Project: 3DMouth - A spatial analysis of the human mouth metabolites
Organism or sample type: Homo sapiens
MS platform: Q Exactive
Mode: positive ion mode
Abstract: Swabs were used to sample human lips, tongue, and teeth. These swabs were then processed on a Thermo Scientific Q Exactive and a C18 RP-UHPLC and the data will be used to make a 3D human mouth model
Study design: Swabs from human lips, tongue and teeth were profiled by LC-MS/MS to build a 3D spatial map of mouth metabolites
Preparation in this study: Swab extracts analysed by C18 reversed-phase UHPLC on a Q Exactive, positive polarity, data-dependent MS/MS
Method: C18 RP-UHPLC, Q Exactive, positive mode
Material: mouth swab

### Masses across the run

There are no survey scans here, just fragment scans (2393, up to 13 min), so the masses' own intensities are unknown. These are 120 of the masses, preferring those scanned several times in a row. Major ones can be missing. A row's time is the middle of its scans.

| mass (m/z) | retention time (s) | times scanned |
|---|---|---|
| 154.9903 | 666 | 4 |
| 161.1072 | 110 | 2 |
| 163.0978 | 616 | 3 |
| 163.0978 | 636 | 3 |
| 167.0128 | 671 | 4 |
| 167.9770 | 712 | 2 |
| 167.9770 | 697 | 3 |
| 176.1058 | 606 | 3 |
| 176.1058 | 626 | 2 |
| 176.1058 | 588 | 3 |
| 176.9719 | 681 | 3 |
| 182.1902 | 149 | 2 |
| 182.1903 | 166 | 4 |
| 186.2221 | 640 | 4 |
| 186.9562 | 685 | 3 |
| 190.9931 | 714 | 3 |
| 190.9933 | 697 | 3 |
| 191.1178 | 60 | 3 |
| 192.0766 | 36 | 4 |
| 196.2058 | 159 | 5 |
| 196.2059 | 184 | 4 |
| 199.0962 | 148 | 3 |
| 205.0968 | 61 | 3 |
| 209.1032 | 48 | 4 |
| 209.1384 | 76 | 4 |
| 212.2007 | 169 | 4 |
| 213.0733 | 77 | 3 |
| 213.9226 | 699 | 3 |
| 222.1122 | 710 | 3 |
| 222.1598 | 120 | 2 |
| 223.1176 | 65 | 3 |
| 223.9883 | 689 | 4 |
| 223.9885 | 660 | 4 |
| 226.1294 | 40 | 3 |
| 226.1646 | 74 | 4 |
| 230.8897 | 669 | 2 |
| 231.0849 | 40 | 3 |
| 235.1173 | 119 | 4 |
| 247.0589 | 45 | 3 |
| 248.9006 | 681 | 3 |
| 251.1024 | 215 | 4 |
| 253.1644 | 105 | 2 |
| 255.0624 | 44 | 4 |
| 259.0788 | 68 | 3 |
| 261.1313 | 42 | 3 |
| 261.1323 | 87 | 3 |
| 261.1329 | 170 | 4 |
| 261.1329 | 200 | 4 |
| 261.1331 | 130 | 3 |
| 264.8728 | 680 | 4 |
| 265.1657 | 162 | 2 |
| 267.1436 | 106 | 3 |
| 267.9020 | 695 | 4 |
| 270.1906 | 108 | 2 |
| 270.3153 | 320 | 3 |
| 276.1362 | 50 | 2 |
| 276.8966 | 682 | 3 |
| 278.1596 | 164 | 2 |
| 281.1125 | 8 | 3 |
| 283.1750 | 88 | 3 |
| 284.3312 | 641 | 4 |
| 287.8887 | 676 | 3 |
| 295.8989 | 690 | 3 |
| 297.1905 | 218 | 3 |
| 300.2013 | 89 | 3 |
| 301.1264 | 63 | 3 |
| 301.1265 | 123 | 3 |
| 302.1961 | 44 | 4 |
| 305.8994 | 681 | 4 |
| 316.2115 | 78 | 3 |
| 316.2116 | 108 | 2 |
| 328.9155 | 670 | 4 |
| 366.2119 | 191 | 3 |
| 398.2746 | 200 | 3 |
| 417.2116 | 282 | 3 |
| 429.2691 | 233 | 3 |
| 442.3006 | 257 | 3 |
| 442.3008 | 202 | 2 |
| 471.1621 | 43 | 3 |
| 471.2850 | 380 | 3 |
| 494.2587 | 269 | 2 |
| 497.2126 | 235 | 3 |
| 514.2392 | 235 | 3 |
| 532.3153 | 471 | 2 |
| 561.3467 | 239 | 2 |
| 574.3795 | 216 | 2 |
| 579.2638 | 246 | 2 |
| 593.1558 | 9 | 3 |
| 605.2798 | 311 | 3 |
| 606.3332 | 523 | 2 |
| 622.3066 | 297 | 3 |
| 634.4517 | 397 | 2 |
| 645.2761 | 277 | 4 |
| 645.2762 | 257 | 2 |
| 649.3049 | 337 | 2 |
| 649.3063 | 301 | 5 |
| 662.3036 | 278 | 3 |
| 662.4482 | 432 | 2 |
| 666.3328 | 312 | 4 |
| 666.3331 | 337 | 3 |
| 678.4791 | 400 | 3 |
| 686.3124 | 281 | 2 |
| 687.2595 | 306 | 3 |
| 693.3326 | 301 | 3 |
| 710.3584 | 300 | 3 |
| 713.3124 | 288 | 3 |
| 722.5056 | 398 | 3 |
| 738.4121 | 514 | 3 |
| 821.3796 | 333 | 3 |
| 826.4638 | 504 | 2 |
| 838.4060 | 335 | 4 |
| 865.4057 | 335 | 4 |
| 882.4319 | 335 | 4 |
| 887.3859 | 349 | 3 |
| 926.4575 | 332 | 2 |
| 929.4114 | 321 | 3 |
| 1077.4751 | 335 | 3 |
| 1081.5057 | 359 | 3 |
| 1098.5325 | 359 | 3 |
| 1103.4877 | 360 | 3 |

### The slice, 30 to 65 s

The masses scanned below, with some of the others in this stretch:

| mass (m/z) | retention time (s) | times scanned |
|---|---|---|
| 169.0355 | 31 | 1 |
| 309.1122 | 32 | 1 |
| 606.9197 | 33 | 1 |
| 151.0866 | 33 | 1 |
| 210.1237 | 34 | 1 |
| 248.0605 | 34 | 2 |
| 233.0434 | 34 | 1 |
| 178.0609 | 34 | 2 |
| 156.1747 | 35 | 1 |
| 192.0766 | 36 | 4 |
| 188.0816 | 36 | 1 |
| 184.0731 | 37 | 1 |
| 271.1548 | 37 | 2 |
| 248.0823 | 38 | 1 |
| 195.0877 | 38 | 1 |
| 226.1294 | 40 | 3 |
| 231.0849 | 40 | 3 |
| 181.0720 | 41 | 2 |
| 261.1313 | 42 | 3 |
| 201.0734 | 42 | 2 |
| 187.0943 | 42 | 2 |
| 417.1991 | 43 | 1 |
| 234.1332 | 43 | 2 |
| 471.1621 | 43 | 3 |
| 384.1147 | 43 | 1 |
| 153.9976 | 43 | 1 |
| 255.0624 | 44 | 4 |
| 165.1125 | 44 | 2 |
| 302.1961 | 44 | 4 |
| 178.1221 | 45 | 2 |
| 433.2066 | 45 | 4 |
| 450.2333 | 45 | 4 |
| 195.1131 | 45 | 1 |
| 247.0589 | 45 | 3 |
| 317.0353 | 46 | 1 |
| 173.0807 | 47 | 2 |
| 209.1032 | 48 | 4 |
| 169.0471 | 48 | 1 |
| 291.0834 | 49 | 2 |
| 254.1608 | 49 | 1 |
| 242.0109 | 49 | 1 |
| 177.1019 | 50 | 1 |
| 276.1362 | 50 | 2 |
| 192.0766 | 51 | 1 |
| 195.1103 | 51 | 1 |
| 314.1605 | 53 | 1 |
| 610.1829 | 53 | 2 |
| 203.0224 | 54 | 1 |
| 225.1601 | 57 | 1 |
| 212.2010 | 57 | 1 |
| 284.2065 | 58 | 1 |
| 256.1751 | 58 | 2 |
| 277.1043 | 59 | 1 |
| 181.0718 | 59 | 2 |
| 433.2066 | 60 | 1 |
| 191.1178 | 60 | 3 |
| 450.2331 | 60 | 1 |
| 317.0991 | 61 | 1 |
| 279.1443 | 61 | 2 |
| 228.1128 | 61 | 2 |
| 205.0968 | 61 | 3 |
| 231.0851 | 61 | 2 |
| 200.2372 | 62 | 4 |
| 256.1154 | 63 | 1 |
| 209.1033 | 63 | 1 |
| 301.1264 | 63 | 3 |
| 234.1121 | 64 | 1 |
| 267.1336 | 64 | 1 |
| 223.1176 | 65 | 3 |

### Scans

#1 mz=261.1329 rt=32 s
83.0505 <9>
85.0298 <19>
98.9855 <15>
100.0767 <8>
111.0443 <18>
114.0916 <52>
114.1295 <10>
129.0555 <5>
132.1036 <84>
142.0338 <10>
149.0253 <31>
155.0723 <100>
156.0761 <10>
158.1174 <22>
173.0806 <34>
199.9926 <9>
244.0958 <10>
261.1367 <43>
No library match. No confident formula. Low-mass fragments fit 132.1036 C6H14NO2+, 114.1295 C7H16N+, 85.0298 C4H5O2+, 83.0505 C5H7O+.

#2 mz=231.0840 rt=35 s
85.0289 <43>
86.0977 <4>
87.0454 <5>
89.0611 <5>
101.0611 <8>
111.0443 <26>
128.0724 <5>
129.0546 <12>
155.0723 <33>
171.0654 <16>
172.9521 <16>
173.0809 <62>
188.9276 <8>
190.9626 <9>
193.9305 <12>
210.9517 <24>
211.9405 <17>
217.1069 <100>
Ion formula probably C9H12N4NaO2+. A better scan would help confirm this. Much of the strong signal is not assigned to this ion.

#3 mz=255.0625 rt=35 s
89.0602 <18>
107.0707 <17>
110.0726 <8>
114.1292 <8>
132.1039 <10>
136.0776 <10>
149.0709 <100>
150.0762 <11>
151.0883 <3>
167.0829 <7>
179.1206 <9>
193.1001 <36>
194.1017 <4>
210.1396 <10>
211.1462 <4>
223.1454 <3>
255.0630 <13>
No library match. No confident formula. Low-mass fragments fit 107.0707 C4H11O3+, 89.0602 C4H9O2+. Possible markers: 89.0602 (polyethylene glycol unit).

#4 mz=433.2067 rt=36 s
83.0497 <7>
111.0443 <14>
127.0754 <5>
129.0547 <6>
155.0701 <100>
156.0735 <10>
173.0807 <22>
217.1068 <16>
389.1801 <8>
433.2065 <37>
[M+H]+ of C20H32O10; best candidate, uncertain: 1,4,7,14,17,20-hexaoxacyclohexacosane-8,13,21,26-tetrone, O=C1CCCCC(=O)OCCOCCOC(=O)CCCCC(=O)OCCOCCO1. Estimated probability 0.67. Class: Carboxylic acids and derivatives.
Peaks:
- 83.0497: C5H7O+
- 111.0443: C6H7O2+
- 127.0754: C7H11O2+
- 129.0547: C6H9O3+
- 173.0807: C8H13O4+
- 217.1068: C10H17O5+
- 389.1801: C18H29O9+ (loss of C2H4O)
- 433.2065: precursor
Candidates for C20H32O10 [M+H]+, with the chance of each:
- 1,4,7,14,17,20-hexaoxacyclohexacosane-8,13,21,26-tetrone, O=C1CCCCC(=O)OCCOCCOC(=O)CCCCC(=O)OCCOCCO1 67%
- none of these 33%

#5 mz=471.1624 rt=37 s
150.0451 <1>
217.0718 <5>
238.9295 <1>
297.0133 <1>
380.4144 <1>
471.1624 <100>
[M+K]+ of C20H32O10; best candidate, uncertain: 1,4,7,14,17,20-hexaoxacyclohexacosane-8,13,21,26-tetrone, O=C1CCCCC(=O)OCCOCCOC(=O)CCCCC(=O)OCCOCCO1. Estimated probability 0.69. Class: Carboxylic acids and derivatives. Another ion of the same compound would help confirm this.
Peaks:
- 217.0718: C9H13O6+
- 471.1624: precursor

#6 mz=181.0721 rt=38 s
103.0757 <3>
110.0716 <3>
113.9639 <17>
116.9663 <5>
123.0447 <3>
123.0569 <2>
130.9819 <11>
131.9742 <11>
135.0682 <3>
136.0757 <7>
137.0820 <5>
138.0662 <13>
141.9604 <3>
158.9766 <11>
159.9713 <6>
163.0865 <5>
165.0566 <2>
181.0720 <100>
C7H9N4O2+; most likely C7H8N4O2 as [M+H]+. No structure assigned.

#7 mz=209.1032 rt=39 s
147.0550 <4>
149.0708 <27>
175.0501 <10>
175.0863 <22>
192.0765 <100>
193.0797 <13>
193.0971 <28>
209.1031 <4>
C9H13N4O2+; most likely C9H12N4O2 as [M+H]+. No structure assigned. Estimated probability 0.72.
Peaks:
- 149.0708: C8H9N2O+ (loss of CH4N2O)
- 192.0765: C9H10N3O2+ (loss of NH3)
- 209.1031: precursor
Candidates for C9H12N4O2 [M+H]+, with the chance of each:
- [3-(carbamoylamino)-4-methylphenyl]urea, Cc1ccc(NC(N)=O)cc1NC(N)=O 41%
- [3-(carbamoylamino)-2-methylphenyl]urea, Cc1c(NC(N)=O)cccc1NC(N)=O 3%
- none of these 56%

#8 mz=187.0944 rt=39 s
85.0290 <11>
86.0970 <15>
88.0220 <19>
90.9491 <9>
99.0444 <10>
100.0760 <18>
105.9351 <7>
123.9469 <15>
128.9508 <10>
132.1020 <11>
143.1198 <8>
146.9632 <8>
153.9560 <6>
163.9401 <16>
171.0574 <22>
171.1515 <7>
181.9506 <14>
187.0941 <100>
Likely inorganic or metal-containing ion. A better scan would help confirm this. Estimated probability 0.78.

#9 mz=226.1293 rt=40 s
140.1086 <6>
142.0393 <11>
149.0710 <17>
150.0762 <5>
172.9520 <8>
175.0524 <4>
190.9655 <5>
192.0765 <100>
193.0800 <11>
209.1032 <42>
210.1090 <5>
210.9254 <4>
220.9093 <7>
Ion formula probably C9H16N5O2+. Much of the strong signal is not assigned to this ion.

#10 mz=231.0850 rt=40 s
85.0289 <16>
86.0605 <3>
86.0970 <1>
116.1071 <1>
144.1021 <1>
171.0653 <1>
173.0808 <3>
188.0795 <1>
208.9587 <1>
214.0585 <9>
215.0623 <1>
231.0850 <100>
C9H12N4NaO2+; most likely C9H12N4O2 as [M+Na]+. No structure assigned. A better scan would help confirm this. Estimated probability 0.73.
Peaks:
- 85.0289: C4H5O2+
- 86.0605: C4H8NO+
- 171.0653: C7H8N4Na+ (loss of C2H4O2)
- 188.0795: C8H11N3NaO+ (loss of HNCO)
- 214.0585: C9H9N3NaO2+ (loss of NH3)
- 231.0850: precursor

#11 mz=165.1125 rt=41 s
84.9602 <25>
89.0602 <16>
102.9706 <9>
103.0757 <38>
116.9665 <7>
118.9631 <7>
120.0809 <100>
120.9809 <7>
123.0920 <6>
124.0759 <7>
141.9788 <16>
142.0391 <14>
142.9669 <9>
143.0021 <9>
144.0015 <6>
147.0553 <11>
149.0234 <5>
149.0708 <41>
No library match. No confident formula. Low-mass fragments fit 123.0920 C7H11N2+, 89.0602 C4H9O2+. Possible markers: 89.0602 (polyethylene glycol unit).

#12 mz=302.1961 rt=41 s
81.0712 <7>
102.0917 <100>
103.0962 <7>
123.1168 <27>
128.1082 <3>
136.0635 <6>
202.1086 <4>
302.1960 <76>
[M+H]+ of C15H27NO5; best candidate, uncertain: CC1(C)CC(OC(=O)CCC(=O)O)CC(C)(C)N1CCO. Estimated probability 0.64.
Peaks:
- 81.0712: C6H9+
- 102.0917: C5H12NO+
- 123.1168: C9H15+
- 302.1960: precursor
Candidates for C15H27NO5 [M+H]+, with the chance of each:
- CC1(C)CC(OC(=O)CCC(=O)O)CC(C)(C)N1CCO 64%
- CC1(C)CC(O)CC(C)(C)N1CCOC(=O)CCC(=O)O 5%
- CCON1C(C)(C)CC(OC(=O)CCC(=O)O)CC1(C)C 4%
- CC(O)N1C(C)(C)CC(OC(=O)CCC(=O)O)CC1(C)C 3%
- none of these 24%

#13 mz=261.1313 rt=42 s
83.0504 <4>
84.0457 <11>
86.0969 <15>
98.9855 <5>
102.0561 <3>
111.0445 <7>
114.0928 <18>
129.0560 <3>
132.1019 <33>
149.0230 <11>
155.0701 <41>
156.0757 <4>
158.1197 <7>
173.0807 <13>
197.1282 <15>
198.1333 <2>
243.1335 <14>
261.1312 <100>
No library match. No confident formula. Low-mass fragments fit 114.0928 C6H12NO+, 102.0561 C4H8NO2+, 86.0969 C5H12N+, 84.0457 C4H6NO+. Possible markers: 86.0969 (leucine or isoleucine immonium), 84.0457 (glutamate or glutamine fragment).

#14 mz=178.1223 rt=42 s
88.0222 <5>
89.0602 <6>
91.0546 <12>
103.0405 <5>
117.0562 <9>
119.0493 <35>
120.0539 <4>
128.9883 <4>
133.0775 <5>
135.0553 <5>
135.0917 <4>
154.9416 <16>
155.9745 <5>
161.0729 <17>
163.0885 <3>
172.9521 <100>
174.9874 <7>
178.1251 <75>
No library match. No confident formula. Mass differences fit C3H9N to 119.0493. Low-mass fragments fit 91.0546 C7H7+.

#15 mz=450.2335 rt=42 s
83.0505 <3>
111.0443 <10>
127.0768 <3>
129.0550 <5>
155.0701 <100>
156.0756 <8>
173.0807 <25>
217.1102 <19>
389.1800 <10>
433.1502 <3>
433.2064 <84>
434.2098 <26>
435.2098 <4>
Likely 1,4,7,14,17,20-hexaoxacyclohexacosane-8,13,21,26-tetrone, O=C1CCCCC(=O)OCCOCCOC(=O)CCCCC(=O)OCCOCCO1 (C20H32O10, [M+NH4]+). Estimated probability 0.74. Class: Carboxylic acids and derivatives.
Peaks:
- 111.0443: C6H7O2+
- 129.0550: C6H9O3+
- 173.0807: C8H13O4+
- 389.1800: C18H29O9+ (loss of C2H7NO)
- 433.2064: C20H33O10+ (loss of NH3)
Candidates for C20H32O10 [M+NH4]+, with the chance of each:
- 1,4,7,14,17,20-hexaoxacyclohexacosane-8,13,21,26-tetrone, O=C1CCCCC(=O)OCCOCCOC(=O)CCCCC(=O)OCCOCCO1 74%
- none of these 26%

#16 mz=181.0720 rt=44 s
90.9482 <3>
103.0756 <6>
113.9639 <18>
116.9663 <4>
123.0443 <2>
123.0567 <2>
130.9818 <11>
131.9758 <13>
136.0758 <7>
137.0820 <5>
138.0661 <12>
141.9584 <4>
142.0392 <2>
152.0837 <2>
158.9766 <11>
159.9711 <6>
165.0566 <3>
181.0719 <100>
C7H9N4O2+; most likely C7H8N4O2 as [M+H]+. No structure assigned.

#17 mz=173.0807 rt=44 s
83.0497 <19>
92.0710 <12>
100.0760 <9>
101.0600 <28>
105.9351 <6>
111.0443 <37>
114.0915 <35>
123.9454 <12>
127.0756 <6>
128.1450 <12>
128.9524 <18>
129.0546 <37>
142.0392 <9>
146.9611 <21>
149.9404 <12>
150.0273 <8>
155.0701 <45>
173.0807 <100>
Ion formula probably C8H13O4+. May be an in-source fragment. Estimated probability 0.81.
Peaks:
- 83.0497: C5H7O+ (loss of C3H6O3)
- 101.0600: C5H9O2+ (loss of C3H4O2)
- 111.0443: C6H7O2+ (loss of C2H6O2)
- 127.0756: C7H11O2+ (loss of CH2O2)
- 129.0546: C6H9O3+ (loss of C2H4O)
- 173.0807: precursor

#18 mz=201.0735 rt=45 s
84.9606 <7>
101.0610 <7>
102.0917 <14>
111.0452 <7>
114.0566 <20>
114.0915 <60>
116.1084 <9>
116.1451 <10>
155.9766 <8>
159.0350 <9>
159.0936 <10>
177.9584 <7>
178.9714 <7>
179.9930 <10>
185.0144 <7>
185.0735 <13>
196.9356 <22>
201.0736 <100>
Ion formula probably C7H14NaO5+. The call may need more than this one scan.

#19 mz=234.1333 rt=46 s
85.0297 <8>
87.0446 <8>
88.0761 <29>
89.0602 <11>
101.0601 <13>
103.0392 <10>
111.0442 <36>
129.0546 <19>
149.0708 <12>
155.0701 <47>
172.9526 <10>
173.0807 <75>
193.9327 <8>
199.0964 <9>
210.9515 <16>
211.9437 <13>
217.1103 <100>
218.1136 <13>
The ion is C10H20NO5+. Estimated probability 1.00.
Peaks:
- 85.0297: C4H5O2+
- 87.0446: C4H7O2+
- 89.0602: C4H9O2+
- 101.0601: C5H9O2+
- 103.0392: C4H7O3+
- 111.0442: C6H7O2+
- 129.0546: C6H9O3+
- 173.0807: C8H13O4+ (loss of C2H7NO)
- 199.0964: C10H15O4+ (loss of H2O + NH3)

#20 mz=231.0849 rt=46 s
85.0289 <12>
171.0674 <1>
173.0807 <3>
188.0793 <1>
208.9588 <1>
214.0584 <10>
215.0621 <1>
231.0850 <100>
C9H12N4NaO2+; most likely C9H12N4O2 as [M+Na]+. No structure assigned. A better scan would help confirm this. Estimated probability 0.72.
Peaks:
- 85.0289: C4H5O2+
- 171.0674: C9H7N4+
- 173.0807: C7H10N4Na+ (loss of C2H2O2)
- 188.0793: C8H11N3NaO+ (loss of HNCO)
- 214.0584: C9H9N3NaO2+ (loss of NH3)
- 231.0850: precursor

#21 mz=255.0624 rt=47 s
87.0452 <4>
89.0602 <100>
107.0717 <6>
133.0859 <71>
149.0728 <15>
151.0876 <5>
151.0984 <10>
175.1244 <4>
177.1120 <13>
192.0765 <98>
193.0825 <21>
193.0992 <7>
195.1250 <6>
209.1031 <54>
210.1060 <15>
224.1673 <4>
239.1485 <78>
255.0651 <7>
The ion is C10H16KO5+. Another ion of the same compound would help confirm this. Much of the strong signal is not assigned to this ion.

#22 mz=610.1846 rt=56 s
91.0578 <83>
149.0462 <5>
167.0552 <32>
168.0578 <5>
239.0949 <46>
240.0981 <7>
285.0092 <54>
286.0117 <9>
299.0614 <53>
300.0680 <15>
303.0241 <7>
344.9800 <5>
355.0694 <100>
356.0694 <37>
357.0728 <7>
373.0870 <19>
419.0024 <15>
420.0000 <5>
Likely siloxane background ion. Estimated probability 0.95.

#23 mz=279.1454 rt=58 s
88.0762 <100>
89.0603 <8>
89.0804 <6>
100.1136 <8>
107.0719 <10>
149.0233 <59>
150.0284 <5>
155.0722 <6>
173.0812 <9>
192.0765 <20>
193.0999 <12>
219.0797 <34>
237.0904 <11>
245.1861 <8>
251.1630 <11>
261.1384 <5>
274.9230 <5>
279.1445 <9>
C13H19N4O3+; most likely C13H18N4O3 as [M+H]+. No structure assigned. Estimated probability 0.87.
Peaks:
- 88.0762: C4H10NO+
- 100.1136: C6H14N+
- 107.0719: C4H11O3+
- 149.0233: C8H5O3+
- 173.0812: C9H9N4+
- 192.0765: C9H10N3O2+ (loss of C4H9NO)
- 279.1445: precursor

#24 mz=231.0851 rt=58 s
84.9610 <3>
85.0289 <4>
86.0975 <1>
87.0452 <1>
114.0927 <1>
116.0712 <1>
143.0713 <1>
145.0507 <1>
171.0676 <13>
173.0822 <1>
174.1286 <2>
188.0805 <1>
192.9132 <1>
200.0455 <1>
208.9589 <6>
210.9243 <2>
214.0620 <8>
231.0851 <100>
Ion formula probably C9H12N4NaO2+. A better scan would help confirm this.

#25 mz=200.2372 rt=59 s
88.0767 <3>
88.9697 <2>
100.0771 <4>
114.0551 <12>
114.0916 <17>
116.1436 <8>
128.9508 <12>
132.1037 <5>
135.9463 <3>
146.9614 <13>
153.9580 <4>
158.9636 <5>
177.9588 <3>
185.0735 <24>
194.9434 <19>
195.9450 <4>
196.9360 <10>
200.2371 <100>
Ion formula probably C13H30N+.

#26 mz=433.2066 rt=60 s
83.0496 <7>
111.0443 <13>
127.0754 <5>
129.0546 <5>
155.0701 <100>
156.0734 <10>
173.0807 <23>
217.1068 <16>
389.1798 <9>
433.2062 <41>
[M+H]+ of C20H32O10; best candidate, uncertain: 1,4,7,14,17,20-hexaoxacyclohexacosane-8,13,21,26-tetrone, O=C1CCCCC(=O)OCCOCCOC(=O)CCCCC(=O)OCCOCCO1. Estimated probability 0.67.
Peaks:
- 83.0496: C5H7O+
- 111.0443: C6H7O2+
- 127.0754: C7H11O2+
- 129.0546: C6H9O3+
- 173.0807: C8H13O4+
- 217.1068: C10H17O5+
- 389.1798: C18H29O9+ (loss of C2H4O)
- 433.2062: precursor
Candidates for C20H32O10 [M+H]+, with the chance of each:
- 1,4,7,14,17,20-hexaoxacyclohexacosane-8,13,21,26-tetrone, O=C1CCCCC(=O)OCCOCCOC(=O)CCCCC(=O)OCCOCCO1 67%
- none of these 33%

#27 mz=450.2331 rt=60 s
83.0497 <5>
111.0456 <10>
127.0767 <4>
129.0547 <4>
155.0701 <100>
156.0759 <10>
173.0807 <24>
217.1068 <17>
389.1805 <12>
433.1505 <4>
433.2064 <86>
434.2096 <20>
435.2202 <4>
Likely 1,4,7,14,17,20-hexaoxacyclohexacosane-8,13,21,26-tetrone, O=C1CCCCC(=O)OCCOCCOC(=O)CCCCC(=O)OCCOCCO1 (C20H32O10, [M+NH4]+). Estimated probability 0.74. Class: Carboxylic acids and derivatives.
Peaks:
- 83.0497: C5H7O+
- 111.0456: C6H7O2+
- 129.0547: C6H9O3+
- 173.0807: C8H13O4+
- 217.1068: C10H17O5+
- 389.1805: C18H29O9+ (loss of C2H7NO)
- 433.2064: C20H33O10+ (loss of NH3)
Candidates for C20H32O10 [M+NH4]+, with the chance of each:
- 1,4,7,14,17,20-hexaoxacyclohexacosane-8,13,21,26-tetrone, O=C1CCCCC(=O)OCCOCCOC(=O)CCCCC(=O)OCCOCCO1 74%
- none of these 26%

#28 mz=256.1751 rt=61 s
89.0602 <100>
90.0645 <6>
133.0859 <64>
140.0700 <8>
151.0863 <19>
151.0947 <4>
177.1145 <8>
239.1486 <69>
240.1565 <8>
Likely pentaethylene glycol, OCCOCCOCCOCCOCCO (C10H22O6, [M+NH4]+). Estimated probability 0.89. Class: Organooxygen compounds.
Peaks:
- 89.0602: C4H9O2+ from *CCOCCO
- 239.1486: C10H23O6+ (loss of NH3)
Candidates for C10H22O6 [M+NH4]+, with the chance of each:
- pentaethylene glycol, OCCOCCOCCOCCOCCO 89%
- none of these 11%

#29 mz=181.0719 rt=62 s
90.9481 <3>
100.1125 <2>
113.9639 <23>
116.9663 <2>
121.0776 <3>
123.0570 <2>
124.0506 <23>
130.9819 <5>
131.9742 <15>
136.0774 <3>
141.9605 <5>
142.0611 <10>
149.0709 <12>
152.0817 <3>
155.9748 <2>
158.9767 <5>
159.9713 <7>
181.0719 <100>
C7H9N4O2+; most likely C7H8N4O2 as [M+H]+. No structure assigned.

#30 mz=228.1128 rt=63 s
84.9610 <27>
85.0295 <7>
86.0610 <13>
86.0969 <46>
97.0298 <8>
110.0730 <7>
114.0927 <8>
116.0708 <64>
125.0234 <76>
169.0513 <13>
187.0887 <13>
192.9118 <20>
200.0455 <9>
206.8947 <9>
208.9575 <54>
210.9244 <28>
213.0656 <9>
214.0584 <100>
Ion formula probably C11H15N3NaO+. Another ion of the same compound would help confirm this. Much of the strong signal is not assigned to this ion.

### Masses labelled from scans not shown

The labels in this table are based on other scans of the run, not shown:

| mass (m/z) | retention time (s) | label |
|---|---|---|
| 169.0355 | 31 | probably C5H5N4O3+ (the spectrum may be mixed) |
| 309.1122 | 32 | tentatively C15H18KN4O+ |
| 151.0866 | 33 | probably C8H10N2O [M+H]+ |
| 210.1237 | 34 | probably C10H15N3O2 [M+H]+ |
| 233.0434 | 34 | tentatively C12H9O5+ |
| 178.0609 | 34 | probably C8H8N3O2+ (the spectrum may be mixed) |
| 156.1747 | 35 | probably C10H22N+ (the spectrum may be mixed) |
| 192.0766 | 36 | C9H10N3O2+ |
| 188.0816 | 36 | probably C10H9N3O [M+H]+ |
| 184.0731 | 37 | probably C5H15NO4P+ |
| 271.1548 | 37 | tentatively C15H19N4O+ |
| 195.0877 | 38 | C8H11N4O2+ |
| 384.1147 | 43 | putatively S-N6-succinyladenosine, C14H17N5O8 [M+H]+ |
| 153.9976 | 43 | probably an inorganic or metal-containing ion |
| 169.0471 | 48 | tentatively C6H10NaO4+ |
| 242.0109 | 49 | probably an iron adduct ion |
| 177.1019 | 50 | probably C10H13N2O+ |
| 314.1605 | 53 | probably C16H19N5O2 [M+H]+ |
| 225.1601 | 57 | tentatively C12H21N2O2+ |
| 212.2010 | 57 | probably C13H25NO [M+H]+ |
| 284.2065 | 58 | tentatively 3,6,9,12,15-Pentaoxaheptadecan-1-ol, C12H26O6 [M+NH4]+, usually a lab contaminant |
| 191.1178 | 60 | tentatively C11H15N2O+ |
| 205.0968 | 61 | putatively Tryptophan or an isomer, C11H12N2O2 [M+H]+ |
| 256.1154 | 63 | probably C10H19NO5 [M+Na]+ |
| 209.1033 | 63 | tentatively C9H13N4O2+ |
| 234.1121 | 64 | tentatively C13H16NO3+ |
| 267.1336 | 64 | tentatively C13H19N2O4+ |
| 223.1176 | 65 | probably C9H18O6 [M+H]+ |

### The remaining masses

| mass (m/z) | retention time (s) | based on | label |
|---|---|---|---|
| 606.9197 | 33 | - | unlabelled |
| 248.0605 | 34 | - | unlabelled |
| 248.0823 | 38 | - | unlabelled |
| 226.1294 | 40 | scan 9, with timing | probably [M+NH4]+ of the molecule that gives 231.0849 (C9H12N4O2) |
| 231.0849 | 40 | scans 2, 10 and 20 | probably C9H12N4O2 [M+Na]+ |
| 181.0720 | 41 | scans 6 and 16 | probably C7H8N4O2 [M+H]+ |
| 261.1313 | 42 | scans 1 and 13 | unlabelled |
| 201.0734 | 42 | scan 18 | tentatively C7H14NaO5+ |
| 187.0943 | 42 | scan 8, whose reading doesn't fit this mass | unlabelled |
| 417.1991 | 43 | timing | probably [2M+H]+ of the molecule that gives 231.0849 (C9H12N4O2) |
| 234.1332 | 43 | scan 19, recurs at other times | C10H20NO5+ (perhaps background, or a peak's tail) |
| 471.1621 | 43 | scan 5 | tentatively 1,4,7,14,17,20-hexaoxacyclohexacosane-8,13,21,26-tetrone, C20H32O10 [M+K]+, usually a lab contaminant |
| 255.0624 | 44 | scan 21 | probably C10H16KO5+ (the spectrum may be mixed) |
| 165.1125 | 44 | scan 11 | unlabelled |
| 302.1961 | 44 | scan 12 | tentatively CC1(C)CC(OC(=O)CCC(=O)O)CC(C)(C)N1CCO, C15H27NO5 [M+H]+, usually a lab contaminant |
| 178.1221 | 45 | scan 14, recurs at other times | unlabelled (perhaps background, or a peak's tail) |
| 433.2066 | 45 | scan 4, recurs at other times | tentatively 1,4,7,14,17,20-hexaoxacyclohexacosane-8,13,21,26-tetrone, C20H32O10 [M+H]+, usually a lab contaminant (perhaps background, or a peak's tail) |
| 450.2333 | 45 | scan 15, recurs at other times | likely 1,4,7,14,17,20-hexaoxacyclohexacosane-8,13,21,26-tetrone, C20H32O10 [M+NH4]+, usually a lab contaminant (perhaps background, or a peak's tail) |
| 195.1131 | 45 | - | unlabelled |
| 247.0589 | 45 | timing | probably [M+K]+ of the molecule that gives 209.1032 (C9H12N4O2) |
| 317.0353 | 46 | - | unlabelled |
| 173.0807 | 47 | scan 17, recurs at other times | tentatively C8H13O4+ (perhaps background, or a peak's tail) |
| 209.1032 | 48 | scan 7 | probably C9H12N4O2 [M+H]+ |
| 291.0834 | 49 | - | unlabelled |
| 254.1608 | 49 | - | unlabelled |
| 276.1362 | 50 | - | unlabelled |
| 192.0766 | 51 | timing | probably [M+H-NH3]+ of the molecule that gives 209.1032 (C9H12N4O2) |
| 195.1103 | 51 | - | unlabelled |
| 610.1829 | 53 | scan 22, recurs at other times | probably a siloxane background ion (perhaps background, or a peak's tail) |
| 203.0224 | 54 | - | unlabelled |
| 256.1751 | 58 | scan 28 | likely pentaethylene glycol, C10H22O6 [M+NH4]+, usually a lab contaminant |
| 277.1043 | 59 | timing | probably [M+K]+ of the molecule that gives 256.1751 (likely pentaethylene glycol), usually a lab contaminant |
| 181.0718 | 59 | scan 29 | probably C7H8N4O2 [M+H]+ |
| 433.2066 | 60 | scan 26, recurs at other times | tentatively 1,4,7,14,17,20-hexaoxacyclohexacosane-8,13,21,26-tetrone, C20H32O10 [M+H]+, usually a lab contaminant (perhaps background, or a peak's tail) |
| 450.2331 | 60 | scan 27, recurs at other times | likely 1,4,7,14,17,20-hexaoxacyclohexacosane-8,13,21,26-tetrone, C20H32O10 [M+NH4]+, usually a lab contaminant (perhaps background, or a peak's tail) |
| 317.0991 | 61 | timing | probably [M+K]+ of the molecule that gives 279.1443 (C13H18N4O3) |
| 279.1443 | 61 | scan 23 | probably C13H18N4O3 [M+H]+ |
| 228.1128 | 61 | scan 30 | tentatively C11H15N3NaO+ (the spectrum may be mixed) |
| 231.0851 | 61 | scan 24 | tentatively C9H12N4NaO2+ |
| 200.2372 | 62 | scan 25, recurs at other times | tentatively C13H30N+ (perhaps background, or a peak's tail) |
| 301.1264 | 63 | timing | probably [M+Na]+ of the molecule that gives 279.1443 (C13H18N4O3) |

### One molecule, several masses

- At 40 s, 3 masses probably come from one molecule, C9H12N4O2: 231.0849 [M+Na]+, 226.1294 [M+NH4]+ and 417.1991 [2M+H]+.
- At 48 s, 3 masses probably come from one molecule, C9H12N4O2: 209.1032 [M+H]+, 247.0589 [M+K]+ and 192.0766 [M+H-NH3]+.
- At 58 s, 2 masses probably come from one molecule, likely pentaethylene glycol (C10H22O6), usually a lab contaminant: 256.1751 [M+NH4]+ and 277.1043 [M+K]+.
- At 61 s, 3 masses probably come from one molecule, C13H18N4O3: 279.1443 [M+H]+, 301.1264 [M+Na]+ and 317.0991 [M+K]+.